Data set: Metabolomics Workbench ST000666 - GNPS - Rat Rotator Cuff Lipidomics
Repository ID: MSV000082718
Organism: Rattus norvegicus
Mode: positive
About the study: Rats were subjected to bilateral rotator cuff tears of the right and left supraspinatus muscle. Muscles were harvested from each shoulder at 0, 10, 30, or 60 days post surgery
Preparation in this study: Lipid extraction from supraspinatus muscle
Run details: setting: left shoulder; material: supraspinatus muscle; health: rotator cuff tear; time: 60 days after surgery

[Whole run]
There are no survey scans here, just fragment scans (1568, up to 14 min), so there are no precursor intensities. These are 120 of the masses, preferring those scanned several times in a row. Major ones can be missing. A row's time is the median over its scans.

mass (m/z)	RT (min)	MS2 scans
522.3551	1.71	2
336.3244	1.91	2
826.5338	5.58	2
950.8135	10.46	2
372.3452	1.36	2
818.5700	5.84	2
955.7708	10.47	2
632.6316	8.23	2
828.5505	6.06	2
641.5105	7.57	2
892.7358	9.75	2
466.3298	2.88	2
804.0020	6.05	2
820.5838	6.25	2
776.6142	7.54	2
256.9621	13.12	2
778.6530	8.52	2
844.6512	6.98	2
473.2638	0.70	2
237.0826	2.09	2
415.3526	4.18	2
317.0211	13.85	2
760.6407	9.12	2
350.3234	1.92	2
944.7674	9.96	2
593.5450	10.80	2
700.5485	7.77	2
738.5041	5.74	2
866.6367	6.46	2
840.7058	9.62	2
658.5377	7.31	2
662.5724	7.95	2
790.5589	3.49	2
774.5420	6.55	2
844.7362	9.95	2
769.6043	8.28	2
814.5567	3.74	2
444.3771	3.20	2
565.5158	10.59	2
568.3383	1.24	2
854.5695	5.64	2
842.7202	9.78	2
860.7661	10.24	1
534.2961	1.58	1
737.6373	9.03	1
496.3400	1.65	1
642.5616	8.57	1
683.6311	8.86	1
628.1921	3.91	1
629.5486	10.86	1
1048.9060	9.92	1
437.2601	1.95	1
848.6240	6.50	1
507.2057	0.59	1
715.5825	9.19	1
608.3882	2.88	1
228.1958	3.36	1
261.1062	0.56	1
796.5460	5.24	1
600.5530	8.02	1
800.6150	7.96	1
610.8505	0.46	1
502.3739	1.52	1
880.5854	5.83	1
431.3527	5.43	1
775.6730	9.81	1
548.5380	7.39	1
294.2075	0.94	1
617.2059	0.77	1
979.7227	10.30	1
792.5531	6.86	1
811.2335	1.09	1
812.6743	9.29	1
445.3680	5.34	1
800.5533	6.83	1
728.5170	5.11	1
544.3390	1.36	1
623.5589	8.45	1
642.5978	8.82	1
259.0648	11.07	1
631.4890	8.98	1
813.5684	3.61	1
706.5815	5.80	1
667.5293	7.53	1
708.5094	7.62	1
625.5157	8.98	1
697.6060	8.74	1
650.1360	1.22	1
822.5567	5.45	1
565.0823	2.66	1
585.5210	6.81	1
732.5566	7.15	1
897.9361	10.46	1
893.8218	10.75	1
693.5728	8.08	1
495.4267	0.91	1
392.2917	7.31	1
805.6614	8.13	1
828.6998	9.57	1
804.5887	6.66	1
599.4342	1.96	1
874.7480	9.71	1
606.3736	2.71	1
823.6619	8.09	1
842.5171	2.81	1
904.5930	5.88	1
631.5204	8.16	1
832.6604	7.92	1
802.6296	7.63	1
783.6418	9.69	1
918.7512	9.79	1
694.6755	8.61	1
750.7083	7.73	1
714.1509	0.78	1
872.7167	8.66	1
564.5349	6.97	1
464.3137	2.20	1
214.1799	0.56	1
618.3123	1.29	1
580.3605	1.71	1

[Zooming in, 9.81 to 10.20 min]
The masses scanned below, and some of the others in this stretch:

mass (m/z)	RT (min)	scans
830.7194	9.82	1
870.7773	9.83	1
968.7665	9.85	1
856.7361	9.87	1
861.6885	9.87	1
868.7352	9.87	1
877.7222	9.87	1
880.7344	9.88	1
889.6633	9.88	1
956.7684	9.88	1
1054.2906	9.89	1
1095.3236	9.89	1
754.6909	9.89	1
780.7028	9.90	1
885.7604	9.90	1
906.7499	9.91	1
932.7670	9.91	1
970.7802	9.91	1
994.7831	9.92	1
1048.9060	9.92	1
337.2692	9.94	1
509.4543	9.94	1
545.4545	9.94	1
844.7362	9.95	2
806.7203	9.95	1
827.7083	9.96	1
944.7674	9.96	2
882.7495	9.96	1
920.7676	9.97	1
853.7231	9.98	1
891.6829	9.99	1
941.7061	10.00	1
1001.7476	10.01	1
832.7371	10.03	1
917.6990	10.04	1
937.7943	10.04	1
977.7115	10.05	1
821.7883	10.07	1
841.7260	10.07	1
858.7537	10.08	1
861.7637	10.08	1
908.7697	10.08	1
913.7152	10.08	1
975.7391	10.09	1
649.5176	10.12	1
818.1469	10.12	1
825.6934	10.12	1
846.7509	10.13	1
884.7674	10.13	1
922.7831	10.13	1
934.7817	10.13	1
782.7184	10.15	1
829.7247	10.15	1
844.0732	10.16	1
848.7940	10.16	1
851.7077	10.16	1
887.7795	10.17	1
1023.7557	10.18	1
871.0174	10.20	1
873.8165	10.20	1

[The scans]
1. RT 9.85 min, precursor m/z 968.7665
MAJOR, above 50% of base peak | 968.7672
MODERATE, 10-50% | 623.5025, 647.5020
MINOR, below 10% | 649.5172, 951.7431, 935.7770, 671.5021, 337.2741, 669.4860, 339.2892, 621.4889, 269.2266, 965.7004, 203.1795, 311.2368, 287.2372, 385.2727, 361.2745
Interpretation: Ion formula C63H102NO6+; adduct and structure open. Confidence 1.00. Likely class: Glycerolipids.
Peaks: m/z 203.1795 C15H23+ | m/z 269.2266 C20H29+ | m/z 287.2372 C20H31O+ | m/z 311.2368 C22H31O+ | m/z 337.2741 C21H37O3+ | m/z 339.2892 C21H39O3+ | m/z 621.4889 C41H65O4+ | m/z 623.5025 C41H67O4+ | m/z 647.5020 C43H67O4+ | m/z 649.5172 C43H69O4+ | m/z 669.4860 C45H65O4+ | m/z 671.5021 C45H67O4+ | m/z 951.7431 C63H99O6+ loss of NH3 | m/z 968.7672 C63H102NO6+ (precursor)

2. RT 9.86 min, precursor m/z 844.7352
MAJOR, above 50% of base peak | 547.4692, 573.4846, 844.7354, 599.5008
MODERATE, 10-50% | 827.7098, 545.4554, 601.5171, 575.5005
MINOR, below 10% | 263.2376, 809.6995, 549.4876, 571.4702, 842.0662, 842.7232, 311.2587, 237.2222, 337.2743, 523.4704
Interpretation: [M+NH4]+ of TG 50:4, C53H94O6 (rule-based lipid annotation).
Peaks: m/z 237.2222 C16H29O+ | m/z 263.2376 C18H31O+ | m/z 311.2587 C19H35O3+ | m/z 545.4554 C35H61O4+ | m/z 549.4876 C35H65O4+ | m/z 571.4702 C37H63O4+ | m/z 601.5171 C39H69O4+ | m/z 809.6995 C53H93O5+ loss of H2O + NH3 | m/z 827.7098 C53H95O6+ loss of NH3 | m/z 844.7354 C53H98NO6+ (precursor)

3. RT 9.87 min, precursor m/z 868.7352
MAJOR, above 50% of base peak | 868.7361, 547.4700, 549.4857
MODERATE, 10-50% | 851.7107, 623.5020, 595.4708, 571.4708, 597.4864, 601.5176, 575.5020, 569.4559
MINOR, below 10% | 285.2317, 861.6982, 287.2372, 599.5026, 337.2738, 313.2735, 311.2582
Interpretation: Lipid: TG 52:6 (C55H94O6, [M+NH4]+).
Peaks: m/z 287.2372 C20H31O+ | m/z 311.2582 C19H35O3+ | m/z 313.2735 C19H37O3+ | m/z 337.2738 C21H37O3+ | m/z 547.4700 C35H63O4+ | m/z 549.4857 C35H65O4+ | m/z 569.4559 C37H61O4+ | m/z 571.4708 C37H63O4+ | m/z 575.5020 C37H67O4+ | m/z 595.4708 C39H63O4+ | m/z 597.4864 C39H65O4+ | m/z 599.5026 C39H67O4+ | m/z 601.5176 C39H69O4+ | m/z 623.5020 C41H67O4+ | m/z 851.7107 C55H95O6+ loss of NH3 | m/z 868.7361 C55H98NO6+ (precursor)

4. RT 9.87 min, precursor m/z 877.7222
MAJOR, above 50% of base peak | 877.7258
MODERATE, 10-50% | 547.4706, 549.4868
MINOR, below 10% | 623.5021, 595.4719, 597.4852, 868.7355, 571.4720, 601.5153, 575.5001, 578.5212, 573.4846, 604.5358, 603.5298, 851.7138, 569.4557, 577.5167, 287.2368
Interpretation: Ion formula probably C55H98NaO6+. Confidence 0.56.
Peaks: m/z 287.2368 C20H31O+ | m/z 573.4846 C35H66NaO4+ | m/z 575.5001 C35H68NaO4+ | m/z 597.4852 C37H66NaO4+ | m/z 601.5153 C37H70NaO4+ | m/z 603.5298 C37H72NaO4+ | m/z 877.7258 C55H98NaO6+ (precursor)

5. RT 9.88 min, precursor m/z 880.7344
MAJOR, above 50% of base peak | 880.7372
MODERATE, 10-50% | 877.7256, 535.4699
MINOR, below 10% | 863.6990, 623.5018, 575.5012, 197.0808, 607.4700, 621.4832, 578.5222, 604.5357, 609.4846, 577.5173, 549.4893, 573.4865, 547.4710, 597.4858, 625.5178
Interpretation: [M+NH4]+ of TG 53:7, C56H94O6 (rule-based lipid annotation).
Peaks: m/z 197.0808 C10H13O4+ | m/z 535.4699 C34H63O4+ | m/z 549.4893 C35H65O4+ | m/z 575.5012 C37H67O4+ | m/z 577.5173 C37H69O4+ | m/z 607.4700 C40H63O4+ | m/z 623.5018 C41H67O4+ | m/z 880.7372 C56H98NO6+ (precursor)

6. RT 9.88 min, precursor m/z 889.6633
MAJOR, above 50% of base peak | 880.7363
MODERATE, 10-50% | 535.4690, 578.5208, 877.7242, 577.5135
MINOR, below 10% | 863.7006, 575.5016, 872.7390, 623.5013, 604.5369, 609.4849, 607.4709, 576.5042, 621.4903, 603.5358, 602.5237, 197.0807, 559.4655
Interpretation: Comes out with scan 3, and together they fit one molecule, C55H94O6, as [M+NH4]+ there and [M+K]+ here. That would make the ion C55H94KO6+.

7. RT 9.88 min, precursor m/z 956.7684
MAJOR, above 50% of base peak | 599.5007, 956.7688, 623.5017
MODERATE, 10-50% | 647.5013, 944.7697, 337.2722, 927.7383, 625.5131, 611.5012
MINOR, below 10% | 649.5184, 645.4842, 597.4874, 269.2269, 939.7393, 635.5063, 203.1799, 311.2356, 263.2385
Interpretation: Ion formula C62H102NO6+; adduct and structure open. Confidence 0.96. Likely class: Glycerolipids.
Peaks: m/z 611.5012 C40H67O4+ | m/z 623.5017 C41H67O4+ | m/z 647.5013 C43H67O4+ | m/z 649.5184 C43H69O4+ | m/z 956.7688 C62H102NO6+ (precursor)

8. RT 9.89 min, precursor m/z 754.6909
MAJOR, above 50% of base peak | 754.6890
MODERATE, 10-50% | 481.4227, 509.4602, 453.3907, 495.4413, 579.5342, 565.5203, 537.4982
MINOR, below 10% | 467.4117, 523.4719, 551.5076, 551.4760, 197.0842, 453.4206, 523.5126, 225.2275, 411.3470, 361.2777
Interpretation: triacylglycerol; TG 43:0; C46H88O6; [M+NH4]+.
Peaks: m/z 467.4117 C29H55O4+ | m/z 495.4413 C31H59O4+ | m/z 523.4719 C33H63O4+ | m/z 565.5203 C36H69O4+ | m/z 579.5342 C37H71O4+ | m/z 754.6890 C46H92NO6+ (precursor)

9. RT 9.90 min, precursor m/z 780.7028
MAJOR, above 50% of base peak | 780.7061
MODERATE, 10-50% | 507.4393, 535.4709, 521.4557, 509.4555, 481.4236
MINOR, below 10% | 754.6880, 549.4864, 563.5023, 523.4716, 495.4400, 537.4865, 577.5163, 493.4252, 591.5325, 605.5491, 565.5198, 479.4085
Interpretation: [M+NH4]+ of TG 45:1, C48H90O6 (rule-based lipid annotation). Only the total of carbons and double bonds is known.
Peaks: m/z 479.4085 C30H55O4+ | m/z 481.4236 C30H57O4+ | m/z 493.4252 C31H57O4+ | m/z 495.4400 C31H59O4+ | m/z 507.4393 C32H59O4+ | m/z 509.4555 C32H61O4+ | m/z 521.4557 C33H61O4+ | m/z 523.4716 C33H63O4+ | m/z 535.4709 C34H63O4+ | m/z 537.4865 C34H65O4+ | m/z 549.4864 C35H65O4+ | m/z 563.5023 C36H67O4+ | m/z 565.5198 C36H69O4+ | m/z 591.5325 C38H71O4+ | m/z 605.5491 C39H73O4+ | m/z 780.7061 C48H94NO6+ (precursor)

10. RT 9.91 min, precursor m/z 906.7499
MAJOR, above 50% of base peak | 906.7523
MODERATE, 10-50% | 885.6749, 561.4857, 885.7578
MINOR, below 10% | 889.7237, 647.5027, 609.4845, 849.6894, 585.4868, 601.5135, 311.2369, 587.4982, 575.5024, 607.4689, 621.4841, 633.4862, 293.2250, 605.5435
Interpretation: Level 3: TG 55:8 | C58H96O6 | [M+NH4]+.
Peaks: m/z 311.2369 C22H31O+ | m/z 561.4857 C36H65O4+ | m/z 585.4868 C38H65O4+ | m/z 647.5027 C43H67O4+ | m/z 849.6894 C54H91NO6+• | m/z 906.7523 C58H100NO6+ (precursor)

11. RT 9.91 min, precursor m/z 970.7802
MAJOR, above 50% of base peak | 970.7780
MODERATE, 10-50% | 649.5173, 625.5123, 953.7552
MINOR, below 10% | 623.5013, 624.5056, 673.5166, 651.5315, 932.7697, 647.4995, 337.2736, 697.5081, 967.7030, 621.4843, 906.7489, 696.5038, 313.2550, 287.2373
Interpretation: Level 3: TG 60:11 | C63H100O6 | [M+NH4]+.
Peaks: m/z 287.2373 C20H31O+ | m/z 337.2736 C21H37O3+ | m/z 623.5013 C41H67O4+ | m/z 649.5173 C43H69O4+ | m/z 673.5166 C45H69O4+ | m/z 932.7697 C60H102NO6+ loss of C3H2 | m/z 953.7552 C63H101O6+ loss of NH3 | m/z 970.7780 C63H104NO6+ (precursor)

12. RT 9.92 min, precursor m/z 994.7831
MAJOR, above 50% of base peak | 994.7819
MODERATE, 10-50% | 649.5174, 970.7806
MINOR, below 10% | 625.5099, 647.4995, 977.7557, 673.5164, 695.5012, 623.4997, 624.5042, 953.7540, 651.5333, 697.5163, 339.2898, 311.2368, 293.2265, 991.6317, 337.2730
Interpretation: Ion C65H104NO6+, likely [M+NH4]+ of C65H100O6; structure open. Confidence 0.94. Likely class: Glycerolipids.
Peaks: m/z 625.5099 C40H67NO4+• | m/z 649.5174 C43H69O4+ | m/z 651.5333 C43H71O4+ | m/z 673.5164 C45H69O4+ | m/z 695.5012 C47H67O4+ | m/z 697.5163 C47H69O4+ | m/z 977.7557 C65H101O6+ loss of NH3 | m/z 994.7819 C65H104NO6+ (precursor)

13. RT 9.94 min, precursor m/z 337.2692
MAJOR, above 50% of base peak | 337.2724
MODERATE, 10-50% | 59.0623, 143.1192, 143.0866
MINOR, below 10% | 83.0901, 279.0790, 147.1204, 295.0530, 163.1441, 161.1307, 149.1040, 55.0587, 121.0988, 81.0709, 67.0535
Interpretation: By mass alone: 163.1441 C7H19N2O2+, 81.0709 C6H9+, 67.0535 C5H7+.

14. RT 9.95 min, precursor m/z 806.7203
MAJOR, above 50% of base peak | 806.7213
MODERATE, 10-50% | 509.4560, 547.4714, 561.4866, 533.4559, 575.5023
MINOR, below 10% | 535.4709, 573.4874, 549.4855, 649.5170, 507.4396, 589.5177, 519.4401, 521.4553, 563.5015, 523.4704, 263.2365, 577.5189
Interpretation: [M+NH4]+ of TG 47:2, C50H92O6 (rule-based lipid annotation). Sum composition; the individual chains are not resolved.
Peaks: m/z 263.2365 C18H31O+ | m/z 507.4396 C32H59O4+ | m/z 509.4560 C32H61O4+ | m/z 519.4401 C33H59O4+ | m/z 521.4553 C33H61O4+ | m/z 523.4704 C33H63O4+ | m/z 533.4559 C34H61O4+ | m/z 535.4709 C34H63O4+ | m/z 547.4714 C35H63O4+ | m/z 549.4855 C35H65O4+ | m/z 561.4866 C36H65O4+ | m/z 563.5015 C36H67O4+ | m/z 575.5023 C37H67O4+ | m/z 577.5189 C37H69O4+ | m/z 589.5177 C38H69O4+ | m/z 806.7213 C50H96NO6+ (precursor)

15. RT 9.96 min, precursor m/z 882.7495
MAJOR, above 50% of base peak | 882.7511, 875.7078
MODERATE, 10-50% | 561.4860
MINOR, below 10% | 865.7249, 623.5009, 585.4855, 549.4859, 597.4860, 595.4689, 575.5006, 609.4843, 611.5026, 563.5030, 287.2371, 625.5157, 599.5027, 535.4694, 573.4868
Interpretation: triacylglycerol; TG 53:6; C56H96O6; [M+NH4]+.
Peaks: m/z 549.4859 C35H65O4+ | m/z 561.4860 C36H65O4+ | m/z 585.4855 C38H65O4+ | m/z 597.4860 C39H65O4+ | m/z 623.5009 C41H67O4+ | m/z 865.7249 C56H97O6+ loss of NH3 | m/z 882.7511 C56H100NO6+ (precursor)

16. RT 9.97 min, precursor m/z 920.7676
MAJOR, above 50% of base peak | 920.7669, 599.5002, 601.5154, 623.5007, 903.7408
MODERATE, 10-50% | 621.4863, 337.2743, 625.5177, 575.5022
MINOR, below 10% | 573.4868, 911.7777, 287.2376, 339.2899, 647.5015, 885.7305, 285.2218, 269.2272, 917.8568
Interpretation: triacylglycerol; TG 56:8; C59H98O6; [M+NH4]+.
Peaks: m/z 269.2272 C20H29+ | m/z 285.2218 C20H29O+ | m/z 287.2376 C20H31O+ | m/z 337.2743 C21H37O3+ | m/z 339.2899 C21H39O3+ | m/z 573.4868 C37H65O4+ | m/z 575.5022 C37H67O4+ | m/z 621.4863 C41H65O4+ | m/z 623.5007 C41H67O4+ | m/z 625.5177 C41H69O4+ | m/z 647.5015 C43H67O4+ | m/z 885.7305 C59H97O5+ loss of H2O + NH3 | m/z 903.7408 C59H99O6+ loss of NH3 | m/z 920.7669 C59H102NO6+ (precursor)

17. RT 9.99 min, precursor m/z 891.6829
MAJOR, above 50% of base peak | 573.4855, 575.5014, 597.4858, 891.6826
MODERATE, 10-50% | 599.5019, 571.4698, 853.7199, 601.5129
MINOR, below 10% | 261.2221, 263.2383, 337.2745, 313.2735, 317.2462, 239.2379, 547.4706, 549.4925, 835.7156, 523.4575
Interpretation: Ion formula probably C55H96KO6+.
Peaks: m/z 261.2221 C18H29O+ | m/z 263.2383 C18H31O+ | m/z 571.4698 C37H63O4+ | m/z 573.4855 C37H65O4+ | m/z 575.5014 C37H67O4+ | m/z 599.5019 C39H67O4+ | m/z 601.5129 C41H70K+ | m/z 891.6826 C55H96KO6+ (precursor)

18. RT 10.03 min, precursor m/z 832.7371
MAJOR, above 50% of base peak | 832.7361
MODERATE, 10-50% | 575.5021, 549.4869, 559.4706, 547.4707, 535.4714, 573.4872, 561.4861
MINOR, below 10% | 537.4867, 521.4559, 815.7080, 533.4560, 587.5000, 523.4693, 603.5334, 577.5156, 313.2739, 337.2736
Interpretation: triacylglycerol; TG 49:3; C52H94O6; [M+NH4]+.
Peaks: m/z 313.2739 C19H37O3+ | m/z 521.4559 C33H61O4+ | m/z 533.4560 C34H61O4+ | m/z 535.4714 C34H63O4+ | m/z 537.4867 C34H65O4+ | m/z 547.4707 C35H63O4+ | m/z 549.4869 C35H65O4+ | m/z 559.4706 C36H63O4+ | m/z 561.4861 C36H65O4+ | m/z 573.4872 C37H65O4+ | m/z 575.5021 C37H67O4+ | m/z 603.5334 C39H71O4+ | m/z 832.7361 C52H98NO6+ (precursor)

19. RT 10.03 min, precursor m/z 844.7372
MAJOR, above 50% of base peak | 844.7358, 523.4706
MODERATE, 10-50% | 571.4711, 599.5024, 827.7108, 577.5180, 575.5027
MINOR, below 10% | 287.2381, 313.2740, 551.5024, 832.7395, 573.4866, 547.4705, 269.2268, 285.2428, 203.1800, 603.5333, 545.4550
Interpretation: Level 3: TG 50:4 | C53H94O6 | [M+NH4]+.
Peaks: m/z 203.1800 C15H23+ | m/z 269.2268 C20H29+ | m/z 285.2428 C17H33O3+ | m/z 287.2381 C20H31O+ | m/z 313.2740 C19H37O3+ | m/z 523.4706 C33H63O4+ | m/z 545.4550 C35H61O4+ | m/z 547.4705 C35H63O4+ | m/z 551.5024 C35H67O4+ | m/z 571.4711 C37H63O4+ | m/z 573.4866 C37H65O4+ | m/z 575.5027 C37H67O4+ | m/z 577.5180 C37H69O4+ | m/z 599.5024 C39H67O4+ | m/z 603.5333 C39H71O4+ | m/z 827.7108 C53H95O6+ loss of NH3 | m/z 844.7358 C53H98NO6+ (precursor)

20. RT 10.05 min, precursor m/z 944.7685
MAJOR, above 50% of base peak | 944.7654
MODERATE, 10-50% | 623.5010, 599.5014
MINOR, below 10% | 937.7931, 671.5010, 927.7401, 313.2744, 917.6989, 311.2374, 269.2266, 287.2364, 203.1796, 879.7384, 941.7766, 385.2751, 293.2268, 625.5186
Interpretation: Lipid: TG 58:10 (C61H98O6, [M+NH4]+).
Peaks: m/z 203.1796 C15H23+ | m/z 269.2266 C20H29+ | m/z 287.2364 C20H31O+ | m/z 311.2374 C22H31O+ | m/z 313.2744 C19H37O3+ | m/z 599.5014 C39H67O4+ | m/z 623.5010 C41H67O4+ | m/z 671.5010 C45H67O4+ | m/z 927.7401 C61H99O6+ loss of NH3 | m/z 944.7654 C61H102NO6+ (precursor)

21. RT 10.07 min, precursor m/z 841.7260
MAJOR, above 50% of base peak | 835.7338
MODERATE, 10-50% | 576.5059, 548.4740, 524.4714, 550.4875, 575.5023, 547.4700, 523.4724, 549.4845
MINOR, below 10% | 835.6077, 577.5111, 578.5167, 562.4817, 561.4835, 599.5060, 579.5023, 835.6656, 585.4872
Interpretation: Ion formula probably C54H97O6+.

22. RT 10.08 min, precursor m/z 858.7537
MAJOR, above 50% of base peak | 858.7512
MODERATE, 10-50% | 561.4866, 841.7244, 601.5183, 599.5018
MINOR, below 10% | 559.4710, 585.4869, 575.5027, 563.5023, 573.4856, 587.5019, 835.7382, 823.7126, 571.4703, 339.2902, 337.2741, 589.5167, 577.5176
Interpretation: [M+NH4]+ of TG 51:4, C54H96O6 (rule-based lipid annotation). Sum composition; the individual chains are not resolved.
Peaks: m/z 337.2741 C21H37O3+ | m/z 339.2902 C21H39O3+ | m/z 559.4710 C36H63O4+ | m/z 561.4866 C36H65O4+ | m/z 563.5023 C36H67O4+ | m/z 571.4703 C37H63O4+ | m/z 573.4856 C37H65O4+ | m/z 575.5027 C37H67O4+ | m/z 577.5176 C37H69O4+ | m/z 585.4869 C38H65O4+ | m/z 587.5019 C38H67O4+ | m/z 589.5167 C38H69O4+ | m/z 599.5018 C39H67O4+ | m/z 601.5183 C39H69O4+ | m/z 858.7512 C54H100NO6+ (precursor)

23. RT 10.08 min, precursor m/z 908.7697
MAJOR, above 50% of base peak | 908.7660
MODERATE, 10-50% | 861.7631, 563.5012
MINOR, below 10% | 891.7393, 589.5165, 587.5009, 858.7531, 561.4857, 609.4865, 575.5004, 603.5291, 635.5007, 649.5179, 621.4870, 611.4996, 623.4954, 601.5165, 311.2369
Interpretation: triacylglycerol; TG 55:7; C58H98O6; [M+NH4]+.
Peaks: m/z 311.2369 C22H31O+ | m/z 561.4857 C36H65O4+ | m/z 563.5012 C36H67O4+ | m/z 587.5009 C38H67O4+ | m/z 589.5165 C38H69O4+ | m/z 601.5165 C39H69O4+ | m/z 609.4865 C40H65O4+ | m/z 621.4870 C41H65O4+ | m/z 649.5179 C43H69O4+ | m/z 858.7531 C54H100NO6+ loss of C4H2 | m/z 908.7660 C58H102NO6+ (precursor)

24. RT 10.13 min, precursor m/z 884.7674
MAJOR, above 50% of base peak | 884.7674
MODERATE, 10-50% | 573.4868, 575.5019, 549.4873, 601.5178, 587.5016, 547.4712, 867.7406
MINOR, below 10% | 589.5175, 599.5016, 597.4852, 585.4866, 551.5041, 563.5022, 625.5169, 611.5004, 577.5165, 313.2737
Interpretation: Lipid: TG 53:5 (C56H98O6, [M+NH4]+).
Peaks: m/z 313.2737 C19H37O3+ | m/z 547.4712 C35H63O4+ | m/z 549.4873 C35H65O4+ | m/z 551.5041 C35H67O4+ | m/z 563.5022 C36H67O4+ | m/z 573.4868 C37H65O4+ | m/z 575.5019 C37H67O4+ | m/z 585.4866 C38H65O4+ | m/z 587.5016 C38H67O4+ | m/z 589.5175 C38H69O4+ | m/z 599.5016 C39H67O4+ | m/z 601.5178 C39H69O4+ | m/z 625.5169 C41H69O4+ | m/z 867.7406 C56H99O6+ loss of NH3 | m/z 884.7674 C56H102NO6+ (precursor)

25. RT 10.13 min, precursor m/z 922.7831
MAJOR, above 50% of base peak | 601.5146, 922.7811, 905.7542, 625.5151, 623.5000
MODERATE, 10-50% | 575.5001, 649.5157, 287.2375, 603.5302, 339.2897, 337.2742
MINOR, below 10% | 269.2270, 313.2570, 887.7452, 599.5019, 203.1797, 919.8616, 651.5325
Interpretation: Lipid: TG 56:7 (C59H100O6, [M+NH4]+).
Peaks: m/z 203.1797 C15H23+ | m/z 269.2270 C20H29+ | m/z 287.2375 C20H31O+ | m/z 337.2742 C21H37O3+ | m/z 339.2897 C21H39O3+ | m/z 599.5019 C39H67O4+ | m/z 651.5325 C43H71O4+ | m/z 887.7452 C59H99O5+ loss of H2O + NH3 | m/z 922.7811 C59H104NO6+ (precursor)

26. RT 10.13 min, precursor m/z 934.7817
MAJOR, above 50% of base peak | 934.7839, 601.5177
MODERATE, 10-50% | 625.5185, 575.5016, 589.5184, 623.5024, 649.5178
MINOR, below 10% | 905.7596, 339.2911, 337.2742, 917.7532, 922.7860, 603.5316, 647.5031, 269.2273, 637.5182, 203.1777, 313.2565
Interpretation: triacylglycerol; TG 57:8; C60H100O6; [M+NH4]+.
Peaks: m/z 269.2273 C20H29+ | m/z 337.2742 C21H37O3+ | m/z 339.2911 C21H39O3+ | m/z 575.5016 C37H67O4+ | m/z 589.5184 C38H69O4+ | m/z 601.5177 C39H69O4+ | m/z 623.5024 C41H67O4+ | m/z 625.5185 C41H69O4+ | m/z 637.5182 C42H69O4+ | m/z 647.5031 C43H67O4+ | m/z 649.5178 C43H69O4+ | m/z 905.7596 C59H101O6+ loss of CH3N | m/z 934.7839 C60H104NO6+ (precursor)

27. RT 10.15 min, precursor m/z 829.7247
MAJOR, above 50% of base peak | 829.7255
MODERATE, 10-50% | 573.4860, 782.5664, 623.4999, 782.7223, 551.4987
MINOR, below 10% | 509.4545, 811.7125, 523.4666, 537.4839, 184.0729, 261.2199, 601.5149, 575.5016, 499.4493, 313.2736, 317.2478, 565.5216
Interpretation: Ion formula C53H97O6+; adduct and structure open. This scan alone may not settle the call.

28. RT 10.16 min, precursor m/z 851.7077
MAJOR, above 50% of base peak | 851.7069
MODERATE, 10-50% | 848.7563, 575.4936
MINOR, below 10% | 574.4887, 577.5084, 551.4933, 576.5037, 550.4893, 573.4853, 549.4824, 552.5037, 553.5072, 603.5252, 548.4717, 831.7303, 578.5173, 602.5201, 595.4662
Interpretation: Ion formula C53H96NaO6+; adduct and structure open. This ion alone may not settle the call.

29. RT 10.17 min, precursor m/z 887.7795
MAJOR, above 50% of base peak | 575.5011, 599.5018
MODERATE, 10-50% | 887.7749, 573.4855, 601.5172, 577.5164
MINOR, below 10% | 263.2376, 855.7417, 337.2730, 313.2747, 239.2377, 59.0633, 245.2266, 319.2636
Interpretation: Ion formula probably C55H103N2O6+. This ion alone may not settle the call. Confidence 0.82.
Peaks: m/z 263.2376 C18H31O+ | m/z 577.5164 C32H69N2O6+ | m/z 887.7749 C55H103N2O6+ (precursor)

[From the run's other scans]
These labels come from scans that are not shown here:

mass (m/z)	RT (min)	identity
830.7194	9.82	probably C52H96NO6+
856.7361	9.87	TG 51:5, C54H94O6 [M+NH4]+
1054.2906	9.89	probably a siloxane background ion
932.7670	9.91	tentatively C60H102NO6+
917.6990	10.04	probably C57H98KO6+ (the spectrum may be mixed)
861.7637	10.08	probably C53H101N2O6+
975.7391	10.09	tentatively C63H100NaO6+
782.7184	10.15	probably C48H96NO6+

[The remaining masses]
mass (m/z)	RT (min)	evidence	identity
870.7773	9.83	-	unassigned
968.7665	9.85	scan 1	C63H102NO6+
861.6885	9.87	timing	probably [M+Na]+ of the molecule that gives 856.7361 (TG 51:5)
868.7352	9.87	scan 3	TG 52:6, C55H94O6 [M+NH4]+
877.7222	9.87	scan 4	tentatively C55H98NaO6+
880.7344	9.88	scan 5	TG 53:7, C56H94O6 [M+NH4]+
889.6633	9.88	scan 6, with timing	probably [M+K]+ of the molecule that gives 868.7352 (TG 52:6)
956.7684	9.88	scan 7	C62H102NO6+
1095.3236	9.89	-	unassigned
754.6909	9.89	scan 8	TG 43:0, C46H88O6 [M+NH4]+
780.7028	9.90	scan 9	TG 45:1, C48H90O6 [M+NH4]+
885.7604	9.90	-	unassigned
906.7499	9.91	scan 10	TG 55:8, C58H96O6 [M+NH4]+
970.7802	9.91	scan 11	TG 60:11, C63H100O6 [M+NH4]+
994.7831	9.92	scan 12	probably C65H100O6 [M+NH4]+
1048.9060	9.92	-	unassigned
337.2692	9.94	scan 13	unassigned
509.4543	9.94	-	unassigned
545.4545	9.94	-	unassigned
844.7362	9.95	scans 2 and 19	TG 50:4, C53H94O6 [M+NH4]+
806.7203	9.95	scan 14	TG 47:2, C50H92O6 [M+NH4]+
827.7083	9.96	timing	probably [M+H]+ of the molecule that gives 844.7362 (TG 50:4)
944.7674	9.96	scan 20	TG 58:10, C61H98O6 [M+NH4]+
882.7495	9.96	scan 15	TG 53:6, C56H96O6 [M+NH4]+
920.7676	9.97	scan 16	TG 56:8, C59H98O6 [M+NH4]+
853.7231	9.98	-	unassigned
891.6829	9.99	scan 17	tentatively C55H96KO6+
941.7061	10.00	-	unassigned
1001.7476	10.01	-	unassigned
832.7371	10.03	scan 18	TG 49:3, C52H94O6 [M+NH4]+
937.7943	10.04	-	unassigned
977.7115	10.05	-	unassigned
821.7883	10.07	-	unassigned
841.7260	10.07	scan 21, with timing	probably [M+H]+ of the molecule that gives 858.7537 (TG 51:4)
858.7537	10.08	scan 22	TG 51:4, C54H96O6 [M+NH4]+
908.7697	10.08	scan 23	TG 55:7, C58H98O6 [M+NH4]+
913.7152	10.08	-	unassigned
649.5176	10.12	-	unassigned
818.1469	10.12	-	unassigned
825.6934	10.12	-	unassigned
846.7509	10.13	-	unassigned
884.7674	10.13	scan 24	TG 53:5, C56H98O6 [M+NH4]+
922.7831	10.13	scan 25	TG 56:7, C59H100O6 [M+NH4]+
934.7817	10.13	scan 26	TG 57:8, C60H100O6 [M+NH4]+
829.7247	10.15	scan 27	probably C53H97O6+
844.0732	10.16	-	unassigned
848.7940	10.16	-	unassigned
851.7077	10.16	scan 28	probably C53H96NaO6+
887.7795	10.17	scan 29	tentatively C55H103N2O6+
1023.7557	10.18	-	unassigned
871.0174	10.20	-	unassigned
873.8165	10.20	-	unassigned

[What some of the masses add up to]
- At 9.87 min, 2 masses probably come from one molecule, TG 51:5 (C54H94O6): 856.7361 [M+NH4]+ and 861.6885 [M+Na]+.
- At 9.87 min, 2 masses probably come from one molecule, TG 52:6 (C55H94O6): 868.7352 [M+NH4]+ and 889.6633 [M+K]+.
- At 9.95 min, 2 masses probably come from one molecule, TG 50:4 (C53H94O6): 844.7362 [M+NH4]+ and 827.7083 [M+H]+.
- At 10.08 min, 2 masses probably come from one molecule, TG 51:4 (C54H96O6): 858.7537 [M+NH4]+ and 841.7260 [M+H]+.